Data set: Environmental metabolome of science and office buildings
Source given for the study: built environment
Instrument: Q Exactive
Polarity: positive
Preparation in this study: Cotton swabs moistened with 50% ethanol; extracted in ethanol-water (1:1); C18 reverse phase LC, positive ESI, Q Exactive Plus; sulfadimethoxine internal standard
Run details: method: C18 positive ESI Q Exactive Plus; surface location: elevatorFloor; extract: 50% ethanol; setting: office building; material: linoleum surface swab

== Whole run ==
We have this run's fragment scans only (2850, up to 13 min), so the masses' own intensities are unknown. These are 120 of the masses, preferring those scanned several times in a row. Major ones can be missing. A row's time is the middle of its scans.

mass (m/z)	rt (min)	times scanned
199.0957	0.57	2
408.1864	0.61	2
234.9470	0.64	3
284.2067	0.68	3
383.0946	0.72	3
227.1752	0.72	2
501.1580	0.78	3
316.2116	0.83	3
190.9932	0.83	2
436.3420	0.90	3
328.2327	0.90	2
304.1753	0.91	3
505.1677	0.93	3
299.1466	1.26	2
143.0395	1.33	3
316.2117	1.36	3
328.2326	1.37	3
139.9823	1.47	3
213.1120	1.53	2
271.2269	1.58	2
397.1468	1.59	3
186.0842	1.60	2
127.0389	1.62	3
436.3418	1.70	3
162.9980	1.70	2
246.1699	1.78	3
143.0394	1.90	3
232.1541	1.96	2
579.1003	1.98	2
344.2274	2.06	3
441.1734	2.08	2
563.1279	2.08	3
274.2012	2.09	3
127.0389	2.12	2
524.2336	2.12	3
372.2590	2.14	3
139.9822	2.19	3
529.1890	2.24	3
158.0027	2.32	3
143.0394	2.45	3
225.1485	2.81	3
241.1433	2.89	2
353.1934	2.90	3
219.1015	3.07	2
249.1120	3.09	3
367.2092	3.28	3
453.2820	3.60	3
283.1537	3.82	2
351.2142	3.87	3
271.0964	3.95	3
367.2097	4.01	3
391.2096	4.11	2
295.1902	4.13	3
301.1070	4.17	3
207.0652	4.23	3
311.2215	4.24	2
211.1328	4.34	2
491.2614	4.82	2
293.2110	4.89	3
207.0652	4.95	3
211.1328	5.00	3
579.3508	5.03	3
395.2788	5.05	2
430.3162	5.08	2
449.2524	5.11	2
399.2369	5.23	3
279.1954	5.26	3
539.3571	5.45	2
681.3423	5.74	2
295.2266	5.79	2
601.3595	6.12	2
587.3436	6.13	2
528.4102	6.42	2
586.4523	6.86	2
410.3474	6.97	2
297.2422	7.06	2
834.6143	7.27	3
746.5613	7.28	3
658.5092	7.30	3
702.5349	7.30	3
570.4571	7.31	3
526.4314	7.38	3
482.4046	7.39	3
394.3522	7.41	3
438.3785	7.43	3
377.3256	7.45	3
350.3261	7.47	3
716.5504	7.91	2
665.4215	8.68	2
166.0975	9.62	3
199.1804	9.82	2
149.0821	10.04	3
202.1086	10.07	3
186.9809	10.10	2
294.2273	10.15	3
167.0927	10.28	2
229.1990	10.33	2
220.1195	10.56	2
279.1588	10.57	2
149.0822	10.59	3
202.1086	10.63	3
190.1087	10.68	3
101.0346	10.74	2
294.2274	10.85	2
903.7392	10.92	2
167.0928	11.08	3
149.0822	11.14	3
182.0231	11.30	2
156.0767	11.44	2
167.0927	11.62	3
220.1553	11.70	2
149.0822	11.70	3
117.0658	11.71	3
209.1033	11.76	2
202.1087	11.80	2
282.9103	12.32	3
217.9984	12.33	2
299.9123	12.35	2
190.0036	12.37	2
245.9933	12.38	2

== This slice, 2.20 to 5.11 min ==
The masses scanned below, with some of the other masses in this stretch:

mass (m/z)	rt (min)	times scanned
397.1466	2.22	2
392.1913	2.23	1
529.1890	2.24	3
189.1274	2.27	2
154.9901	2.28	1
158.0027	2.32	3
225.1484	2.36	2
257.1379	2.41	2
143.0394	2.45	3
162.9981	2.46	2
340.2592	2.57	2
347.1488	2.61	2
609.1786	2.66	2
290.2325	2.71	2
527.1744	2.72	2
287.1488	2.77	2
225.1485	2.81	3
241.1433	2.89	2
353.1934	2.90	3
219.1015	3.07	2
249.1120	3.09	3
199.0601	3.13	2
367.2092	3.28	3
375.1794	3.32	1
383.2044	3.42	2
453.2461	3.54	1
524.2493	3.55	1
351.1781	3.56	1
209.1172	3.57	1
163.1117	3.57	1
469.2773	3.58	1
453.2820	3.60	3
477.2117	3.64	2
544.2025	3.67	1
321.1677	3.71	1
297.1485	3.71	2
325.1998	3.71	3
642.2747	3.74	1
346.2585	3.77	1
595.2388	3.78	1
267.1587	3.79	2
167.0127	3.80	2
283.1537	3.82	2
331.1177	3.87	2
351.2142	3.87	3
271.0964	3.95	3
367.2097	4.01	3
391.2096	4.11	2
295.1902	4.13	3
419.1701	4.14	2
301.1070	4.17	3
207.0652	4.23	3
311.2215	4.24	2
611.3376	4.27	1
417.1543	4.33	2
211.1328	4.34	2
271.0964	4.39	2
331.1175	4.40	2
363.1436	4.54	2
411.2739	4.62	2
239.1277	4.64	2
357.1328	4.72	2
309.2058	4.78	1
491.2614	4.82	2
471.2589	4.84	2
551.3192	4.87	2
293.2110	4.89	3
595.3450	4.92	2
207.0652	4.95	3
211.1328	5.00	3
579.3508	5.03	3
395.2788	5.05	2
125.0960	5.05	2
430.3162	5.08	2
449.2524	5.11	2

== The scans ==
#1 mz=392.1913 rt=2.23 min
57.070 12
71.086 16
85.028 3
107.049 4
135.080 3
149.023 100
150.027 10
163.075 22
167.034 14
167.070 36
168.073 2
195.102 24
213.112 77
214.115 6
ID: [M+NH4]+ of C17H26O9; a weak lead is Dihydrosyringin, COc1cc(CCCO)cc(OC)c1OC1OC(CO)C(O)C(O)C1O or something close to it.
Ranked candidates for C17H26O9 [M+NH4]+: Dihydrosyringin, COc1cc(CCCO)cc(OC)c1OC1OC(CO)C(O)C(O)C1O (0.34); not listed (0.66)
Peak formulas, by exact mass: 57.070 C4H9+; 71.086 C5H11+; 149.023 C8H5O3+; 163.075 C10H11O2+; 167.034 C8H7O4+; 167.070 C9H11O3+; 195.102 C11H15O3+; 213.112 C11H17O4+

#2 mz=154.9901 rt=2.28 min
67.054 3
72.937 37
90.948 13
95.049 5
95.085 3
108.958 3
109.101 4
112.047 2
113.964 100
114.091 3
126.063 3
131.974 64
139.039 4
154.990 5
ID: Reads as inorganic or metal-containing ion.

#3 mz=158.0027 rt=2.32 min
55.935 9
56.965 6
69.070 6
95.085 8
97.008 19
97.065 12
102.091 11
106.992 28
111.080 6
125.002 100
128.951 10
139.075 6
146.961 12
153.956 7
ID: Formula: undetermined. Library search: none.

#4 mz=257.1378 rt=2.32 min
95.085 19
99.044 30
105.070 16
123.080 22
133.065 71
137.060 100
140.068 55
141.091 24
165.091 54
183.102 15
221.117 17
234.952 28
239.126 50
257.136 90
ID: Neutral losses: H2O to 239.126, 2 H2O to 221.117, C6H10O5 to 95.085. Small ions: 141.091 C8H13O2+, 123.080 C8H11O+, 105.070 C8H9+, 99.044 C5H7O2+, 95.085 C7H11+. Formula: undetermined. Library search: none.

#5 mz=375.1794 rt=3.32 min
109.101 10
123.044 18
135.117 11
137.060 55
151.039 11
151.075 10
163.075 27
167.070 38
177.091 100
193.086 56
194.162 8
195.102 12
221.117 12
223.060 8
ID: The ion is C21H27O6+.
Peak formulas, by exact mass: 109.101 C8H13+; 123.044 C7H7O2+; 135.117 C10H15+; 137.060 C8H9O2+; 151.039 C8H7O3+; 151.075 C9H11O2+; 163.075 C10H11O2+; 167.070 C9H11O3+; 177.091 C11H13O2+; 193.086 C11H13O3+; 195.102 C11H15O3+; 221.117 C13H17O3+; 223.060 C11H11O5+

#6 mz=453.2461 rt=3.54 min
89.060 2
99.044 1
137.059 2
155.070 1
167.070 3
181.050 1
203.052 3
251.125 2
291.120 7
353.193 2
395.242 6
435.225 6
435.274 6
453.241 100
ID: Small ions: 155.070 C8H11O3+, 99.044 C5H7O2+, 89.060 C4H9O2+. Possible markers: 89.060 (polyethylene glycol unit). Formula: undetermined. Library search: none.

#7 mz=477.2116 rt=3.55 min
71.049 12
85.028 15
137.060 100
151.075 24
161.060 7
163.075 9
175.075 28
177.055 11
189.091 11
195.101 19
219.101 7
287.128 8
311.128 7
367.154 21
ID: Ion C25H33O9+, likely [M+H]+ of C25H32O9; structure open.
Peak formulas, by exact mass: 71.049 C4H7O+; 85.028 C4H5O2+; 137.060 C8H9O2+; 151.075 C9H11O2+; 161.060 C10H9O2+; 163.075 C10H11O2+; 175.075 C11H11O2+; 177.055 C10H9O3+; 189.091 C12H13O2+; 195.101 C11H15O3+; 219.101 C13H15O3+; 287.128 C17H19O4+; 311.128 C19H19O4+; 367.154 C22H23O5+

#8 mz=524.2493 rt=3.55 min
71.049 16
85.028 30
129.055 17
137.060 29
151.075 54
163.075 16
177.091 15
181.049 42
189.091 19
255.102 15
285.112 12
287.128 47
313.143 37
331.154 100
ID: [M+NH4]+ of C26H34O10; a weak lead is COc1ccc(C2Oc3c(OC)cc(CCCO)cc3C2COC2OC(C)C(O)C(O)C2O)cc1O or something close to it.
Peak formulas, by exact mass: 71.049 C4H7O+; 85.028 C4H5O2+; 129.055 C6H9O3+; 137.060 C8H9O2+; 151.075 C9H11O2+; 163.075 C10H11O2+; 177.091 C11H13O2+; 181.049 C9H9O4+; 189.091 C12H13O2+; 255.102 C16H15O3+; 285.112 C17H17O4+; 287.128 C17H19O4+; 313.143 C19H21O4+; 331.154 C19H23O5+

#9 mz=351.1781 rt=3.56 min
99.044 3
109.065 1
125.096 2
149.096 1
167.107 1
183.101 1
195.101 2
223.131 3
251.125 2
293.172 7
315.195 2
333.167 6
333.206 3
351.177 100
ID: Tentative composition C17H28NaO6+.
Peak formulas, by exact mass: 99.044 C5H7O2+; 109.065 C7H9O+; 125.096 C8H13O+; 149.096 C10H13O+; 167.107 C10H15O2+; 183.101 C10H15O3+; 195.101 C11H15O3+; 223.131 C11H20NaO3+; 251.125 C12H20NaO4+; 293.172 C15H26NaO4+ loss of C2H2O2; 333.167 C17H26NaO5+ loss of H2O; 351.177 C17H28NaO6+ precursor

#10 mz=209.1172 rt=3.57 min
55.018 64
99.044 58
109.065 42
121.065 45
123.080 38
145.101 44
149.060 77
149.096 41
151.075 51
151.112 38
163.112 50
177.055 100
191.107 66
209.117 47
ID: The ion is C12H17O3+.
Peak formulas, by exact mass: 55.018 C3H3O+; 99.044 C5H7O2+; 109.065 C7H9O+; 121.065 C8H9O+ loss of C4H8O2; 123.080 C8H11O+ loss of C4H6O2; 145.101 C11H13+ loss of CH2O2 + H2O; 149.060 C9H9O2+ loss of C3H8O; 149.096 C10H13O+ loss of C2H4O2; 151.075 C9H11O2+ loss of C3H6O; 151.112 C10H15O+ loss of C2H2O2; 163.112 C11H15O+ loss of CH2O2; 191.107 C12H15O2+ loss of H2O; 209.117 C12H17O3+ precursor

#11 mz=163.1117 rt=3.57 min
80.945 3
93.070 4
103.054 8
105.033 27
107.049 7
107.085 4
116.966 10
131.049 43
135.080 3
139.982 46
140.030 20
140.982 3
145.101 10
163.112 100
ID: The ion is C11H15O+.

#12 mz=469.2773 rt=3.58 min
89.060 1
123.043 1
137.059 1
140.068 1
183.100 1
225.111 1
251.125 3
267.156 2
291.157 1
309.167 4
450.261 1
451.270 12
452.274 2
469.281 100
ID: Small ions: 89.060 C4H9O2+. Formula: undetermined. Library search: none.

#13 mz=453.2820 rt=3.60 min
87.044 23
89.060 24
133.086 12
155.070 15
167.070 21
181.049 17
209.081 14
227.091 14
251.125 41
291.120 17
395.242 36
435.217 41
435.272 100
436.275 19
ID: Neutral losses: H2O to 435.272. Small ions: 155.070 C8H11O3+, 133.086 C6H13O3+, 89.060 C4H9O2+, 87.044 C4H7O2+. Possible markers: 89.060 (polyethylene glycol unit). Formula: undetermined. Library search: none.

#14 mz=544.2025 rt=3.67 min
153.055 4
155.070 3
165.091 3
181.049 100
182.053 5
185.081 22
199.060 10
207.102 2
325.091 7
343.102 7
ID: [M+NH4]+ of C24H30O13; a weak lead is COc1cc(C(=O)OCC2OC(Oc3cc(OC)c(OC)c(OC)c3)C(O)C(O)C2O)cc(OC)c1O or something close to it.
Ranked candidates for C24H30O13 [M+NH4]+: COc1cc(C(=O)OCC2OC(Oc3cc(OC)c(OC)c(OC)c3)C(O)C(O)C2O)cc(OC)c1O (0.38); not listed (0.62)
Peak formulas, by exact mass: 181.049 C9H9O4+; 185.081 C9H13O4+; 199.060 C9H11O5+; 325.091 C15H17O8+; 343.102 C15H19O9+

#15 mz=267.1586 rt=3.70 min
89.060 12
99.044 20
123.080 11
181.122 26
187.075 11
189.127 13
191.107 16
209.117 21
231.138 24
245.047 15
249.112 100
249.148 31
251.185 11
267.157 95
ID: Neutral losses: H2O to 249.148, 2 H2O to 231.138. Small ions: 123.080 C8H11O+, 99.044 C5H7O2+, 89.060 C4H9O2+. Formula: undetermined. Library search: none.

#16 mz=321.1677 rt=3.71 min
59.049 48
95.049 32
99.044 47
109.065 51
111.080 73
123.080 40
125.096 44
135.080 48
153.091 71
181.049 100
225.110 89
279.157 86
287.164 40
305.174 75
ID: Tentative composition C16H26NaO5+. This spectrum alone may not be enough to confirm it.
Peak formulas, by exact mass: 59.049 C3H7O+; 95.049 C6H7O+; 99.044 C5H7O2+; 109.065 C7H9O+; 111.080 C7H11O+; 123.080 C8H11O+; 125.096 C8H13O+; 135.080 C9H11O+; 153.091 C9H13O2+; 181.049 C9H9O4+; 225.110 C10H18NaO4+ loss of C6H8O; 279.157 C14H24NaO4+ loss of C2H2O

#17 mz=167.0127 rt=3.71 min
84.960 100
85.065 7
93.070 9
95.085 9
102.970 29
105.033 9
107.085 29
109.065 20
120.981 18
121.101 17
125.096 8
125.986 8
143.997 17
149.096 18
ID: Likely calcium adduct ion: CaC5H7N2O2+.

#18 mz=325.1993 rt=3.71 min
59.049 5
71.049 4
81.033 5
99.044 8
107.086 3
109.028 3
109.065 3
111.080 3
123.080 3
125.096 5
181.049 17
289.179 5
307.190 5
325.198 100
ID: Small ions: 125.096 C8H13O+, 123.080 C8H11O+, 111.080 C7H11O+, 109.065 C7H9O+, 109.028 C6H5O2+, 107.086 C8H11+, 99.044 C5H7O2+, 81.033 C5H5O+, 71.049 C4H7O+, 59.049 C3H7O+. Formula: undetermined. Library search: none.

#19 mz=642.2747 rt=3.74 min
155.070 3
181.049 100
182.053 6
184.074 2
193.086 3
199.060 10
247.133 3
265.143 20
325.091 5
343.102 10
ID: [M+NH4]+ of C30H40O14; a weak lead is COc1cc(C(=O)OCC2OC(OC3CC4(C)COC(C)(C3)C4(O)C=CC(C)=CC(=O)O)C(O)C(O)C2O)cc(OC)c1O or something close to it.
Peak formulas, by exact mass: 181.049 C9H9O4+; 199.060 C9H11O5+; 265.143 C15H21O4+; 325.091 C15H17O8+; 343.102 C15H19O9+

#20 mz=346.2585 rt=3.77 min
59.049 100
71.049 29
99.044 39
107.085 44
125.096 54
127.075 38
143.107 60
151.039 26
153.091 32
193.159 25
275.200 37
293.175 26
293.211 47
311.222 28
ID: Ion C18H36NO5+, likely [M+NH4]+ of C18H32O5; structure open.
Peak formulas, by exact mass: 59.049 C3H7O+; 71.049 C4H7O+; 99.044 C5H7O2+; 107.085 C8H11+; 125.096 C8H13O+; 127.075 C7H11O2+; 143.107 C8H15O2+; 151.039 C8H7O3+; 153.091 C9H13O2+; 275.200 C18H27O2+; 293.211 C18H29O3+ loss of 2 H2O + NH3; 311.222 C18H31O4+ loss of H2O + NH3

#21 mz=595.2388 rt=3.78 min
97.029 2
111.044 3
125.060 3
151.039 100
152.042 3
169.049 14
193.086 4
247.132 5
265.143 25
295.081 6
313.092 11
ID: Tentative composition C29H39O13+.
Peak formulas, by exact mass: 151.039 C8H7O3+; 169.049 C8H9O4+; 193.086 C11H13O3+; 247.132 C15H19O3+; 265.143 C15H21O4+; 295.081 C14H15O7+; 313.092 C14H17O8+

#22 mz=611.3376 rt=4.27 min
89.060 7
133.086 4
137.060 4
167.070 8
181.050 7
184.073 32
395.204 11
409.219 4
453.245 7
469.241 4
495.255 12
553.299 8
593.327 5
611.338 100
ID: Neutral losses: H2O to 593.327. Small ions: 133.086 C6H13O3+, 89.060 C4H9O2+. Possible markers: 89.060 (polyethylene glycol unit). Formula: undetermined. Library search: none.

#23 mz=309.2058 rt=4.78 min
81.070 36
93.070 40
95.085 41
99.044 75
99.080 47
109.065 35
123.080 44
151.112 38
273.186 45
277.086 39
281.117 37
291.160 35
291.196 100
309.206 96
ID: The ion is C18H29O4+.
Peak formulas, by exact mass: 81.070 C6H9+; 93.070 C7H9+; 95.085 C7H11+; 99.044 C5H7O2+; 99.080 C6H11O+; 109.065 C7H9O+; 123.080 C8H11O+; 151.112 C10H15O+; 273.186 C18H25O2+ loss of 2 H2O; 291.196 C18H27O3+ loss of H2O; 309.206 C18H29O4+ precursor

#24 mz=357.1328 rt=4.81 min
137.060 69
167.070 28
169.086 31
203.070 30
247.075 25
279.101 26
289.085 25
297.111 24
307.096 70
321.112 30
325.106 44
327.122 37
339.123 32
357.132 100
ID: The ion is C20H21O6+.
Ranked candidates for C20H20O6 [M+H]+: Balanophonin, COc1cc(C2Oc3c(OC)cc(C=CC=O)cc3C2CO)ccc1O (0.10); not listed (0.90)
Peak formulas, by exact mass: 137.060 C8H9O2+; 167.070 C9H11O3+; 169.086 C9H13O3+; 203.070 C12H11O3+; 247.075 C17H11O2+; 279.101 C18H15O3+ loss of C2H6O3; 289.085 C19H13O3+; 297.111 C18H17O4+ loss of C2H4O2; 307.096 C19H15O4+; 321.112 C20H17O4+ loss of 2 H2O; 325.106 C19H17O5+ loss of CH4O; 327.122 C19H19O5+ loss of CH2O; 339.123 C20H19O5+ loss of H2O; 357.132 C20H21O6+ precursor

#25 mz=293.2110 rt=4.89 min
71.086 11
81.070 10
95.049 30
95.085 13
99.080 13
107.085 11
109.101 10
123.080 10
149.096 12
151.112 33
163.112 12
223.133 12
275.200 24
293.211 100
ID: The ion is C18H29O3+.
Peak formulas, by exact mass: 71.086 C5H11+; 81.070 C6H9+; 95.049 C6H7O+; 95.085 C7H11+; 99.080 C6H11O+; 107.085 C8H11+; 109.101 C8H13+; 123.080 C8H11O+; 149.096 C10H13O+; 151.112 C10H15O+; 163.112 C11H15O+; 223.133 C13H19O3+ loss of C5H10; 275.200 C18H27O2+ loss of H2O; 293.211 C18H29O3+ precursor

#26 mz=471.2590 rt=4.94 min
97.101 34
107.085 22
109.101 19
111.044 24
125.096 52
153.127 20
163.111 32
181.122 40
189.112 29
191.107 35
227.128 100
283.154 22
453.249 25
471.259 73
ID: Tentative composition C24H39O9+.
Peak formulas, by exact mass: 97.101 C7H13+; 107.085 C8H11+; 109.101 C8H13+; 111.044 C6H7O2+; 125.096 C8H13O+; 153.127 C10H17O+; 163.111 C11H15O+; 181.122 C11H17O2+; 189.112 C9H17O4+; 191.107 C12H15O2+; 227.128 C12H19O4+; 283.154 C15H23O5+; 453.249 C24H37O8+ loss of H2O; 471.259 C24H39O9+ precursor

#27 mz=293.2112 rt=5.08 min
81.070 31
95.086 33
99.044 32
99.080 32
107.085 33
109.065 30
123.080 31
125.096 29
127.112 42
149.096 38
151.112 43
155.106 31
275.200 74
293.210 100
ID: The ion is C18H29O3+.
Peak formulas, by exact mass: 81.070 C6H9+; 95.086 C7H11+; 99.044 C5H7O2+; 99.080 C6H11O+; 107.085 C8H11+; 109.065 C7H9O+; 123.080 C8H11O+; 125.096 C8H13O+; 127.112 C8H15O+; 149.096 C10H13O+; 151.112 C10H15O+; 155.106 C9H15O2+; 275.200 C18H27O2+ loss of H2O; 293.210 C18H29O3+ precursor

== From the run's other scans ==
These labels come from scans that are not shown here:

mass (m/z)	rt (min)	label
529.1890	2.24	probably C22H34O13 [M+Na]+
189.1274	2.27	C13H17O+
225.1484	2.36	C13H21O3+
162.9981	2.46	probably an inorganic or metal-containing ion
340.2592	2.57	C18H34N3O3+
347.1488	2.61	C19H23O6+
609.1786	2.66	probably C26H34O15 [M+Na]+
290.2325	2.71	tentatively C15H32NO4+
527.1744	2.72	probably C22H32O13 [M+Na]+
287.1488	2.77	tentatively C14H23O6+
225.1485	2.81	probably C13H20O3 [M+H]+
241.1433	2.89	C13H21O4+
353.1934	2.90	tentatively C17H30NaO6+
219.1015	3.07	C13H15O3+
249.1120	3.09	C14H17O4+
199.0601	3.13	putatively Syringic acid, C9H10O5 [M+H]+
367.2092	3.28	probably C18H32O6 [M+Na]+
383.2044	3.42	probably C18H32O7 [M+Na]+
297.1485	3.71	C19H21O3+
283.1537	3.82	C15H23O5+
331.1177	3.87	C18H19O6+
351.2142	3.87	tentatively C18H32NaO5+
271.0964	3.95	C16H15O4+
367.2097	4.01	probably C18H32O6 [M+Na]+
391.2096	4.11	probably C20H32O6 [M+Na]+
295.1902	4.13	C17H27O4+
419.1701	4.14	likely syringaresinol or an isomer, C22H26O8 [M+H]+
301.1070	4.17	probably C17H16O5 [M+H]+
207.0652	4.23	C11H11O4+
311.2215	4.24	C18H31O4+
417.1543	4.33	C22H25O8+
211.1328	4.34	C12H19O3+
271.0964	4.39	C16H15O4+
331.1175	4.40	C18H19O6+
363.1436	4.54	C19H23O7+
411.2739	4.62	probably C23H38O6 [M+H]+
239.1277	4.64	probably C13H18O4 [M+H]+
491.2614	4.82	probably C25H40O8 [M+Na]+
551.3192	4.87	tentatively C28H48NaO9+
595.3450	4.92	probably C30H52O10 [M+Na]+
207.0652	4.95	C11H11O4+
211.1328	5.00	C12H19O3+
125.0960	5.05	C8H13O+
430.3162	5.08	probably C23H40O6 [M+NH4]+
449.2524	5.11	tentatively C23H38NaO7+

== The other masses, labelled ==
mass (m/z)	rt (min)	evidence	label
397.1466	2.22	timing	probably [M+Na]+ of the molecule that gives 392.1913 (tentatively Dihydrosyringin or an isomer)
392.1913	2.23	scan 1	tentatively Dihydrosyringin or an isomer, C17H26O9 [M+NH4]+
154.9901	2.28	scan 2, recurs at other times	probably an inorganic or metal-containing ion (perhaps background, or a peak's tail)
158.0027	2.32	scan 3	no label
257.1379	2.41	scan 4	no label
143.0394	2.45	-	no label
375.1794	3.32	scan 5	C21H27O6+
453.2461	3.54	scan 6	no label
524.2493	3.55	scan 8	tentatively COc1ccc(C2Oc3c(OC)cc(CCCO)cc3C2COC2OC(C)C(O)C(O)C2O)cc1O or an isomer, C26H34O10 [M+NH4]+
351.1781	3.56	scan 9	tentatively C17H28NaO6+
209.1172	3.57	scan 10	C12H17O3+
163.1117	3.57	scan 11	probably C11H15O+
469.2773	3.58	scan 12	no label
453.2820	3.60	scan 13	no label
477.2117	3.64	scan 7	probably C25H32O9 [M+H]+
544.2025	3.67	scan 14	tentatively COc1cc(C(=O)OCC2OC(Oc3cc(OC)c(OC)c(OC)c3)C(O)C(O)C2O)cc(OC)c1O or an isomer, C24H30O13 [M+NH4]+
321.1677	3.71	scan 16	tentatively C16H26NaO5+
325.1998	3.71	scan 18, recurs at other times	no label (perhaps background, or a peak's tail)
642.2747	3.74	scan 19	tentatively COc1cc(C(=O)OCC2OC(OC3CC4(C)COC(C)(C3)C4(O)C=CC(C)=CC(=O)O)C(O)C(O)C2O)cc(OC)c1O or an isomer, C30H40O14 [M+NH4]+
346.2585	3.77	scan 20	probably C18H32O5 [M+NH4]+
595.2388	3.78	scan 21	tentatively C29H39O13+
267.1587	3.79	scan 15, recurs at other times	no label (perhaps background, or a peak's tail)
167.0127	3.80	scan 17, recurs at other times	probably a calcium adduct ion (perhaps background, or a peak's tail)
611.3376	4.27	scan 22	no label
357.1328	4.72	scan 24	C20H21O6+
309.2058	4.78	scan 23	C18H29O4+
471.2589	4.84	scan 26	tentatively C24H39O9+
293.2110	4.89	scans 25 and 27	C18H29O3+
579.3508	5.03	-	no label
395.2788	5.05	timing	probably [M+H-H2O]+ of the molecule that gives 430.3162 (C23H40O6)

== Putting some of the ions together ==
- At 2.23 min, 2 masses probably come from one molecule, tentatively Dihydrosyringin or an isomer (C17H26O9): 392.1913 [M+NH4]+ and 397.1466 [M+Na]+.
- At 5.08 min, 2 masses probably come from one molecule, C23H40O6: 430.3162 [M+NH4]+ and 395.2788 [M+H-H2O]+.